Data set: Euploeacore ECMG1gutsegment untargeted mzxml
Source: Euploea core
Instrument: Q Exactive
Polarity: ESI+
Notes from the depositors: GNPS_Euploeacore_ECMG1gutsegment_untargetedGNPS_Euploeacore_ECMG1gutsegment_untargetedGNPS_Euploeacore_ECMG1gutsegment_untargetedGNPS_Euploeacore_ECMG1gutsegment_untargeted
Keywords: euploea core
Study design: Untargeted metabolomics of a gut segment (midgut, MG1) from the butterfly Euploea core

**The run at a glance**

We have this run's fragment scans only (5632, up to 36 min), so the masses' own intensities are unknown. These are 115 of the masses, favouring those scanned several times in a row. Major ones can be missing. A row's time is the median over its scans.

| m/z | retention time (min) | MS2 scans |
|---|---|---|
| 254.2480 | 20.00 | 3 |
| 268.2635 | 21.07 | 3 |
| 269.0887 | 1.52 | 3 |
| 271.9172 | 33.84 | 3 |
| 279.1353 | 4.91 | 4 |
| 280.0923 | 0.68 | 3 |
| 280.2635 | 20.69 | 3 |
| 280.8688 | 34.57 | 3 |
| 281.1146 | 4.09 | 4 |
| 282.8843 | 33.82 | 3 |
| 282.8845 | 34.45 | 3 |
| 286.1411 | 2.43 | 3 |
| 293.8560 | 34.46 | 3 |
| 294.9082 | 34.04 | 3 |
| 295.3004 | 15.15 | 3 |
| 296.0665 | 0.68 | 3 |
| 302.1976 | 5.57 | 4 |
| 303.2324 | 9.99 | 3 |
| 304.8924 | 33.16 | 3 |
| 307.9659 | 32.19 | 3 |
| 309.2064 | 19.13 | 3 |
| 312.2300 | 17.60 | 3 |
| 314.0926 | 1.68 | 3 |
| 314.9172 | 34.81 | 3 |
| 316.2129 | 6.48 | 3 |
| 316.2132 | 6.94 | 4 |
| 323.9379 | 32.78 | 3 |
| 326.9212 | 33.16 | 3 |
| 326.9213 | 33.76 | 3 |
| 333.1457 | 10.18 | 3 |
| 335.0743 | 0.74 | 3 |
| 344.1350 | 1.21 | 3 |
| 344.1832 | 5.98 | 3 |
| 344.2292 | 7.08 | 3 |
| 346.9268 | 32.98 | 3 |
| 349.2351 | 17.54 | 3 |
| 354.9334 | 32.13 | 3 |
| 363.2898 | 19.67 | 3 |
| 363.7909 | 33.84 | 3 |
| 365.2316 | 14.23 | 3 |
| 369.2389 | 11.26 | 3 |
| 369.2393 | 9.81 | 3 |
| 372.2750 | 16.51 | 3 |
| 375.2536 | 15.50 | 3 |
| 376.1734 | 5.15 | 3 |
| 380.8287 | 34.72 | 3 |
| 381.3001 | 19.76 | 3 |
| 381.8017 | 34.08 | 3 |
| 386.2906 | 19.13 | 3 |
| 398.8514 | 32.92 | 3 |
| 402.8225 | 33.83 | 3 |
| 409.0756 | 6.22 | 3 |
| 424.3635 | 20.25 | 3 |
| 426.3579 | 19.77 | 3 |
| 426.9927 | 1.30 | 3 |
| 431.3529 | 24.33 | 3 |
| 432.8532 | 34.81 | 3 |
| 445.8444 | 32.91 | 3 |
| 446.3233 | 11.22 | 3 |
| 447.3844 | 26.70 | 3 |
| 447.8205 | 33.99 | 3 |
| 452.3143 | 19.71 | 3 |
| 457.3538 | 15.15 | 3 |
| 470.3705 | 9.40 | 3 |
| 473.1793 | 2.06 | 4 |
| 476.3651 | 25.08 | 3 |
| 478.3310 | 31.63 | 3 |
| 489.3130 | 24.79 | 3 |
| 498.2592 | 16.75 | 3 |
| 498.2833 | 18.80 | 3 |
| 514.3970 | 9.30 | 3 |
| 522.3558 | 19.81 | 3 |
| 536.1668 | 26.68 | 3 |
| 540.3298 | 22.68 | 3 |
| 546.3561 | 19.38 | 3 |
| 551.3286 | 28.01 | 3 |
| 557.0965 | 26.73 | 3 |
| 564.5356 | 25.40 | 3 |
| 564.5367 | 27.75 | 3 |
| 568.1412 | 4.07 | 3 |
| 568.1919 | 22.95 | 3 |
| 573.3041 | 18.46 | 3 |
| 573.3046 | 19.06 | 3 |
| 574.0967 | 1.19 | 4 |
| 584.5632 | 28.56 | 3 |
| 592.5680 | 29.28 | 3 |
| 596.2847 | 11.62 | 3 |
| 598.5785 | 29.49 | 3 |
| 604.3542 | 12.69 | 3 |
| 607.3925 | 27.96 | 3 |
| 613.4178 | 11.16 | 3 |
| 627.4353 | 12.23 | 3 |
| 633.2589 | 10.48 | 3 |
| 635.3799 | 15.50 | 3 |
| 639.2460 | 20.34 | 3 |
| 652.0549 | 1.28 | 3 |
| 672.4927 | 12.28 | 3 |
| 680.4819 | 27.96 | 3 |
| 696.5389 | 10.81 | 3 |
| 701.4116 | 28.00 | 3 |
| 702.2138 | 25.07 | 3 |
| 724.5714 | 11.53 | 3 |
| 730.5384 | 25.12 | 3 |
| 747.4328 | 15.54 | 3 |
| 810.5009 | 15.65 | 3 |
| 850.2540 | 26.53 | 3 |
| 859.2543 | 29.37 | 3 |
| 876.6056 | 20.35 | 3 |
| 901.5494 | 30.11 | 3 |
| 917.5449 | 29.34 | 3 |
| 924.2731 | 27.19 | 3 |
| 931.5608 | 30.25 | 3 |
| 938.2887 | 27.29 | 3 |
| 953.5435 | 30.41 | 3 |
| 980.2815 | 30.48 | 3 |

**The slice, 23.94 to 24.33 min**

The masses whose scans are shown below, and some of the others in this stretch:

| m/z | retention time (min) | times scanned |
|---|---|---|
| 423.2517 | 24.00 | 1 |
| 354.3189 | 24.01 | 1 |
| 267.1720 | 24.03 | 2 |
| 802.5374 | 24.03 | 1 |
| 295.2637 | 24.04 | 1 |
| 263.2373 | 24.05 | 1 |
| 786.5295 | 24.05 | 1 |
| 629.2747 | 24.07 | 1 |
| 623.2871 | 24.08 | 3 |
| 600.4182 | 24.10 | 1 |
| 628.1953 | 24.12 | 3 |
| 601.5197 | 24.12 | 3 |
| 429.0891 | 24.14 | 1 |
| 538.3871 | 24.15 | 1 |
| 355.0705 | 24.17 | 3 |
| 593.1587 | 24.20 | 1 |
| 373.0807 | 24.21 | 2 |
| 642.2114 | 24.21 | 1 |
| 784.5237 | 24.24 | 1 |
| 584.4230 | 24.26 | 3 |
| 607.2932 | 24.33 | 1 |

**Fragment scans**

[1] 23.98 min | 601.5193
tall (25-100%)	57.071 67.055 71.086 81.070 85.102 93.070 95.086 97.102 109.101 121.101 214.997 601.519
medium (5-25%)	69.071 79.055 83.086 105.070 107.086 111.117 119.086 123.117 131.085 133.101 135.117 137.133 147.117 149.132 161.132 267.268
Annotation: C39H69O4+; most likely C39H70O5 as [M+H-H2O]+. No structure assigned. (p = 0.88).
Assigned peaks: 601.519 = C39H69O4+ (precursor); 267.268 = C18H35O+; 161.132 = C12H17+; 149.132 = C11H17+; 147.117 = C11H15+; 137.133 = C10H17+; 135.117 = C10H15+; 133.101 = C10H13+; 131.085 = C10H11+; 123.117 = C9H15+; 121.101 = C9H13+; 119.086 = C9H11+; 111.117 = C8H15+; 109.101 = C8H13+; 107.086 = C8H11+; 105.070 = C8H9+; 97.102 = C7H13+; 95.086 = C7H11+; 93.070 = C7H9+; 85.102 = C6H13+; 83.086 = C6H11+; 81.070 = C6H9+; 79.055 = C6H7+; 71.086 = C5H11+; 69.071 = C5H9+; 67.055 = C5H7+; 57.071 = C4H9+

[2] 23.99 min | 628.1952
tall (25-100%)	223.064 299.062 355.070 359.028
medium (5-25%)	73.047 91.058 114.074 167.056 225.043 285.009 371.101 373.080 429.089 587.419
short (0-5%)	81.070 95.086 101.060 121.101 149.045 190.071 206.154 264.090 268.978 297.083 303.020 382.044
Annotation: Reads as siloxane background ion. (p = 0.95)

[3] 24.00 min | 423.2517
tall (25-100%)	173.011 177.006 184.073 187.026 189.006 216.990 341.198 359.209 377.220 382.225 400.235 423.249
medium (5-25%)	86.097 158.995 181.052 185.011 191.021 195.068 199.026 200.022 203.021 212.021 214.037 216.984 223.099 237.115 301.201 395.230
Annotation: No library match. Formula: undetermined. Fragments with one fitting formula: 86.097 C5H12N+.

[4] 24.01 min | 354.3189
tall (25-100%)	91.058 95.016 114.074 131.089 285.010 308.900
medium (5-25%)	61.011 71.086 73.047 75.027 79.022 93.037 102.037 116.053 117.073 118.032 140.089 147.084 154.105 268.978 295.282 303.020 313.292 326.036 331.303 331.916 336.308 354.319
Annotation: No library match. Formula: undetermined. Neutral losses: H2O to 336.308. Fragments with one fitting formula: 71.086 C5H11+.

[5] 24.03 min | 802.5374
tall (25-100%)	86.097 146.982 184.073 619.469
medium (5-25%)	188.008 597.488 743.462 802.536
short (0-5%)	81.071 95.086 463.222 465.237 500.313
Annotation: C44H78NNaO8P+; most likely C44H78NO8P as [M+Na]+. No structure assigned. (p = 0.94). Class: Glycerophospholipids.
Assigned peaks: 802.536 = C44H78NNaO8P+ (precursor); 743.462 = C41H69NaO8P+; 188.008 = C4H8NNaO4P+; 146.982 = C2H5NaO4P+; 86.097 = C5H12N+

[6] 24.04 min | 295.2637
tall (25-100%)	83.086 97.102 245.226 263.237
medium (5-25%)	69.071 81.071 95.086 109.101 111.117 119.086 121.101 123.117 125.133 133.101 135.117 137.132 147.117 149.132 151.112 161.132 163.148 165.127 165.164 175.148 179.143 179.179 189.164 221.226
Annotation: Tentatively the lipid FA 18:1;O methyl ester (C19H36O3, [M+H-H2O]+). (p = 0.64).
Assigned peaks: 263.237 = C18H31O+; 245.226 = C18H29+; 221.226 = C16H29+; 179.179 = C13H23+; 179.143 = C12H19O+; 165.164 = C12H21+; 165.127 = C11H17O+; 163.148 = C12H19+; 161.132 = C12H17+; 151.112 = C10H15O+; 149.132 = C11H17+; 147.117 = C11H15+; 137.132 = C10H17+; 135.117 = C10H15+; 133.101 = C10H13+; 125.133 = C9H17+; 123.117 = C9H15+; 121.101 = C9H13+; 119.086 = C9H11+; 111.117 = C8H15+; 109.101 = C8H13+; 97.102 = C7H13+; 95.086 = C7H11+; 83.086 = C6H11+; 81.071 = C6H9+; 69.071 = C5H9+

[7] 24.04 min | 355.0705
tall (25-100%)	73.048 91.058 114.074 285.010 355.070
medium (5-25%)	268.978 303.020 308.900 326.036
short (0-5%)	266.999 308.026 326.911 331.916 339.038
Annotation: Reads as siloxane background ion. (p = 0.95)

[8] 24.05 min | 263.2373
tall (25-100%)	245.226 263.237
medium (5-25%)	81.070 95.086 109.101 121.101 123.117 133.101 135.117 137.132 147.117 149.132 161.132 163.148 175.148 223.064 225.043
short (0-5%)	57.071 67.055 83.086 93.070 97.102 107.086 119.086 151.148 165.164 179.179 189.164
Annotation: Composition C18H31O+; not identified further. (p = 1.00).
Assigned peaks: 263.237 = C18H31O+ (precursor); 245.226 = C18H29+; 189.164 = C14H21+; 179.179 = C13H23+; 175.148 = C13H19+; 165.164 = C12H21+; 163.148 = C12H19+; 161.132 = C12H17+; 151.148 = C11H19+; 149.132 = C11H17+; 147.117 = C11H15+; 137.132 = C10H17+; 135.117 = C10H15+; 133.101 = C10H13+; 123.117 = C9H15+; 121.101 = C9H13+; 119.086 = C9H11+; 109.101 = C8H13+; 107.086 = C8H11+; 97.102 = C7H13+; 95.086 = C7H11+; 93.070 = C7H9+; 83.086 = C6H11+; 81.070 = C6H9+; 67.055 = C5H7+; 57.071 = C4H9+

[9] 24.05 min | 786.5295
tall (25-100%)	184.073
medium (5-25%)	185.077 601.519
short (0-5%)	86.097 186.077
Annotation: Tentative composition C42H77NO10P+. (p = 0.79). Class: Glycerophospholipids.
Assigned peaks: 601.519 = C39H69O4+; 184.073 = C5H15NO4P+

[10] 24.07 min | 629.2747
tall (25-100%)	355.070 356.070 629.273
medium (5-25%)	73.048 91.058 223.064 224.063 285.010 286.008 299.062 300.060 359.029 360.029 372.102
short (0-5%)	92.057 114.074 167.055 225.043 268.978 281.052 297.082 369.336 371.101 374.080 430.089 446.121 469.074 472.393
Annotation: Reads as siloxane background ion. (p = 0.95)

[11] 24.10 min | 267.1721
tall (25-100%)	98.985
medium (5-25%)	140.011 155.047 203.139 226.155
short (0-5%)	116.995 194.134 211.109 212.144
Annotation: [M+H]+ of Tributyl phosphate (C12H27O4P); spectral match. C(CCC)OP(=O)(OCCCC)OCCCC.
Assigned peaks: 211.109 = C8H20O4P+; 155.047 = C4H12O4P+; 98.985 = H4O4P+

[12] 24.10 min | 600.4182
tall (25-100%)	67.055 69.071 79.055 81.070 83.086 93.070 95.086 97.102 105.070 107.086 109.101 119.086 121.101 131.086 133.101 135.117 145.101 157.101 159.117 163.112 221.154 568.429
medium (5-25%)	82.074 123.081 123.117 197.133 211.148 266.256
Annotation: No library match. Tentative formulas, best first: C36H59NO4P+, score 0.22. Fragments with one fitting formula: 159.117 C12H15+, 157.101 C12H13+, 145.101 C11H13+, 135.117 C10H15+, 133.101 C10H13+, 131.086 C10H11+, 123.117 C9H15+, 123.081 C8H11O+, 121.101 C9H13+, 119.086 C9H11+, 109.101 C8H13+, 107.086 C8H11+, 105.070 C8H9+, 97.102 C7H13+, 95.086 C7H11+, 93.070 C7H9+, 83.086 C6H11+, 81.070 C6H9+, 79.055 C6H7+, 69.071 C5H9+, 67.055 C5H7+.

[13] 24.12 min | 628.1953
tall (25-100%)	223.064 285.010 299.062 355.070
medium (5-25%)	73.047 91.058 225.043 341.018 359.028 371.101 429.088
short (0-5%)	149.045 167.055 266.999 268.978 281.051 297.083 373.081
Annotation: Reads as siloxane background ion. (p = 0.95)

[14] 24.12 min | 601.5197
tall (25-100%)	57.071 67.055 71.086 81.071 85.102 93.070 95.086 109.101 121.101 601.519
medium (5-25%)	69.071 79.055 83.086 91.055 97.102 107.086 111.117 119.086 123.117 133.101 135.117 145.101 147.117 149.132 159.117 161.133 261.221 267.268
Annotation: Composition C39H69O4+; not identified further. (p = 1.00).
Assigned peaks: 601.519 = C39H69O4+ (precursor); 267.268 = C18H35O+; 261.221 = C18H29O+; 161.133 = C12H17+; 159.117 = C12H15+; 149.132 = C11H17+; 147.117 = C11H15+; 145.101 = C11H13+; 135.117 = C10H15+; 133.101 = C10H13+; 123.117 = C9H15+; 121.101 = C9H13+; 119.086 = C9H11+; 111.117 = C8H15+; 109.101 = C8H13+; 107.086 = C8H11+; 97.102 = C7H13+; 95.086 = C7H11+; 93.070 = C7H9+; 91.055 = C7H7+; 85.102 = C6H13+; 83.086 = C6H11+; 81.071 = C6H9+; 79.055 = C6H7+; 71.086 = C5H11+; 69.071 = C5H9+; 67.055 = C5H7+; 57.071 = C4H9+

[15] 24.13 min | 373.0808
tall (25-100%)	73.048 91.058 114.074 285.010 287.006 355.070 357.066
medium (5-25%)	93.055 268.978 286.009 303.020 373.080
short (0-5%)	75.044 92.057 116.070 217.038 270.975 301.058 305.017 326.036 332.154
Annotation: Reads as siloxane background ion. (p = 0.95)

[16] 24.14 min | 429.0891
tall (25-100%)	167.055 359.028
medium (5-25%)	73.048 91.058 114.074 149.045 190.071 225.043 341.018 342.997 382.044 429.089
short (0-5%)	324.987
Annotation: Reads as siloxane background ion. (p = 0.95)

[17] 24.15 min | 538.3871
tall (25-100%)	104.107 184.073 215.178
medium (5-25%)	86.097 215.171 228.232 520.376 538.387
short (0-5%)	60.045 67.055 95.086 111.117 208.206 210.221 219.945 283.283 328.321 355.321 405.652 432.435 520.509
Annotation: Fragments are those of a lysophosphatidylcholine. Mass fits LPC 19:0, C27H56NO7P, as [M+H]+.
Assigned peaks: 538.387 = C27H57NO7P+ (precursor); 520.376 = C27H55NO6P+; 228.232 = C14H30NO+; 184.073 = C5H15NO4P+; 104.107 = C5H14NO+; 86.097 = C5H12N+

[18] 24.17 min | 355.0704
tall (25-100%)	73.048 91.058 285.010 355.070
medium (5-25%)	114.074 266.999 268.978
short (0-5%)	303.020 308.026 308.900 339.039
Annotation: Reads as siloxane background ion. (p = 0.95)

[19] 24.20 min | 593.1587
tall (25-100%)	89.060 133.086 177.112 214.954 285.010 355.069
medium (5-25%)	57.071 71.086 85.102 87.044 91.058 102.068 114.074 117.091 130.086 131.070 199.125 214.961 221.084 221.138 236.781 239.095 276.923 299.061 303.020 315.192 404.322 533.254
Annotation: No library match. Formula: undetermined. Fragments with one fitting formula: 117.091 C6H13O2+, 89.060 C4H9O2+, 87.044 C4H7O2+, 85.102 C6H13+, 71.086 C5H11+, 57.071 C4H9+. Commonly read as 89.060 (polyethylene glycol unit), though other structures fit.

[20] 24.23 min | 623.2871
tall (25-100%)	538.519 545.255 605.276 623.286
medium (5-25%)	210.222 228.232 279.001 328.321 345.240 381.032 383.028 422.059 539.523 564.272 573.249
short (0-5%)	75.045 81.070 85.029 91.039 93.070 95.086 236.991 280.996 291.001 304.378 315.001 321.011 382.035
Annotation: Tentative composition C36H39N4O6+. (p = 0.61). Class: Tetrapyrroles and derivatives.
Assigned peaks: 623.286 = C36H39N4O6+ (precursor); 605.276 = C36H37N4O5+; 573.249 = C35H33N4O4+; 545.255 = C34H33N4O3+; 210.222 = C14H28N+; 95.086 = C7H11+; 93.070 = C7H9+; 91.039 = C3H7O3+; 85.029 = C4H5O2+; 81.070 = C6H9+; 75.045 = C3H7O2+

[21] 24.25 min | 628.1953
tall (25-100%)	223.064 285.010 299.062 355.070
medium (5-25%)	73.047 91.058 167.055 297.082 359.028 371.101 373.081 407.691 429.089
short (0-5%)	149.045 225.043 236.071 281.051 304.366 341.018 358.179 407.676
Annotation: Reads as siloxane background ion. (p = 0.95)

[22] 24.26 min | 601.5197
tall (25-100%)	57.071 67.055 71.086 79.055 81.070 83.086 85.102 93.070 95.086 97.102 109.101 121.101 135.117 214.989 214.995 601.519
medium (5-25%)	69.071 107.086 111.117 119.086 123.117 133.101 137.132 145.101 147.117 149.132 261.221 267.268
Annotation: Tentative composition C39H69O4+.
Assigned peaks: 601.519 = C39H69O4+ (precursor); 267.268 = C18H35O+; 261.221 = C18H29O+; 149.132 = C11H17+; 147.117 = C11H15+; 145.101 = C11H13+; 137.132 = C10H17+; 135.117 = C10H15+; 133.101 = C10H13+; 123.117 = C9H15+; 121.101 = C9H13+; 119.086 = C9H11+; 111.117 = C8H15+; 109.101 = C8H13+; 107.086 = C8H11+; 97.102 = C7H13+; 95.086 = C7H11+; 93.070 = C7H9+; 85.102 = C6H13+; 83.086 = C6H11+; 81.070 = C6H9+; 79.055 = C6H7+; 71.086 = C5H11+; 69.071 = C5H9+; 67.055 = C5H7+; 57.071 = C4H9+

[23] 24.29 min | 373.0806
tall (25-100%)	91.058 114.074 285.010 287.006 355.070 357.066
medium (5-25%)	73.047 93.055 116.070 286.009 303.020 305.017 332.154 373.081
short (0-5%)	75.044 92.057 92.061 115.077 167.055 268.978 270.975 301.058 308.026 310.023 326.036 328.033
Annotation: Reads as siloxane background ion. (p = 0.95)

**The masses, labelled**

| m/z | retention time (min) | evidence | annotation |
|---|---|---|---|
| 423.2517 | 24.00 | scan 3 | unassigned |
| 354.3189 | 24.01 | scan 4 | unassigned |
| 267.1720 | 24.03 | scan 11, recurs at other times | putatively Tributyl phosphate, C12H27O4P [M+H]+, usually a lab contaminant (perhaps background, or a peak's tail) |
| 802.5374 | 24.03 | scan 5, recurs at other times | probably C44H78NO8P [M+Na]+ (perhaps background, or a peak's tail) |
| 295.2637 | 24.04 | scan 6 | tentatively FA 18:1;O methyl ester, C19H36O3 [M+H-H2O]+ |
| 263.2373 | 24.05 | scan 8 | C18H31O+ |
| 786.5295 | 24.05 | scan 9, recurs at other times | tentatively C42H77NO10P+ (perhaps background, or a peak's tail) |
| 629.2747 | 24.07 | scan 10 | probably a siloxane background ion |
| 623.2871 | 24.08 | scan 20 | tentatively C36H39N4O6+ |
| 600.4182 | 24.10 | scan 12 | unassigned |
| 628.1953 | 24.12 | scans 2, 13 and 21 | probably a siloxane background ion |
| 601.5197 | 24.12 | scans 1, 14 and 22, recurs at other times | probably C39H70O5 [M+H-H2O]+ (perhaps background, or a peak's tail) |
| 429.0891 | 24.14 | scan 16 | probably a siloxane background ion |
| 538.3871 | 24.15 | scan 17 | LPC 19:0, C27H56NO7P [M+H]+ |
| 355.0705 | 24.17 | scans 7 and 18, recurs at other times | probably a siloxane background ion (perhaps background, or a peak's tail) |
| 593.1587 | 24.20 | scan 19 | unassigned |
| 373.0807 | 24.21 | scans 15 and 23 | probably a siloxane background ion |
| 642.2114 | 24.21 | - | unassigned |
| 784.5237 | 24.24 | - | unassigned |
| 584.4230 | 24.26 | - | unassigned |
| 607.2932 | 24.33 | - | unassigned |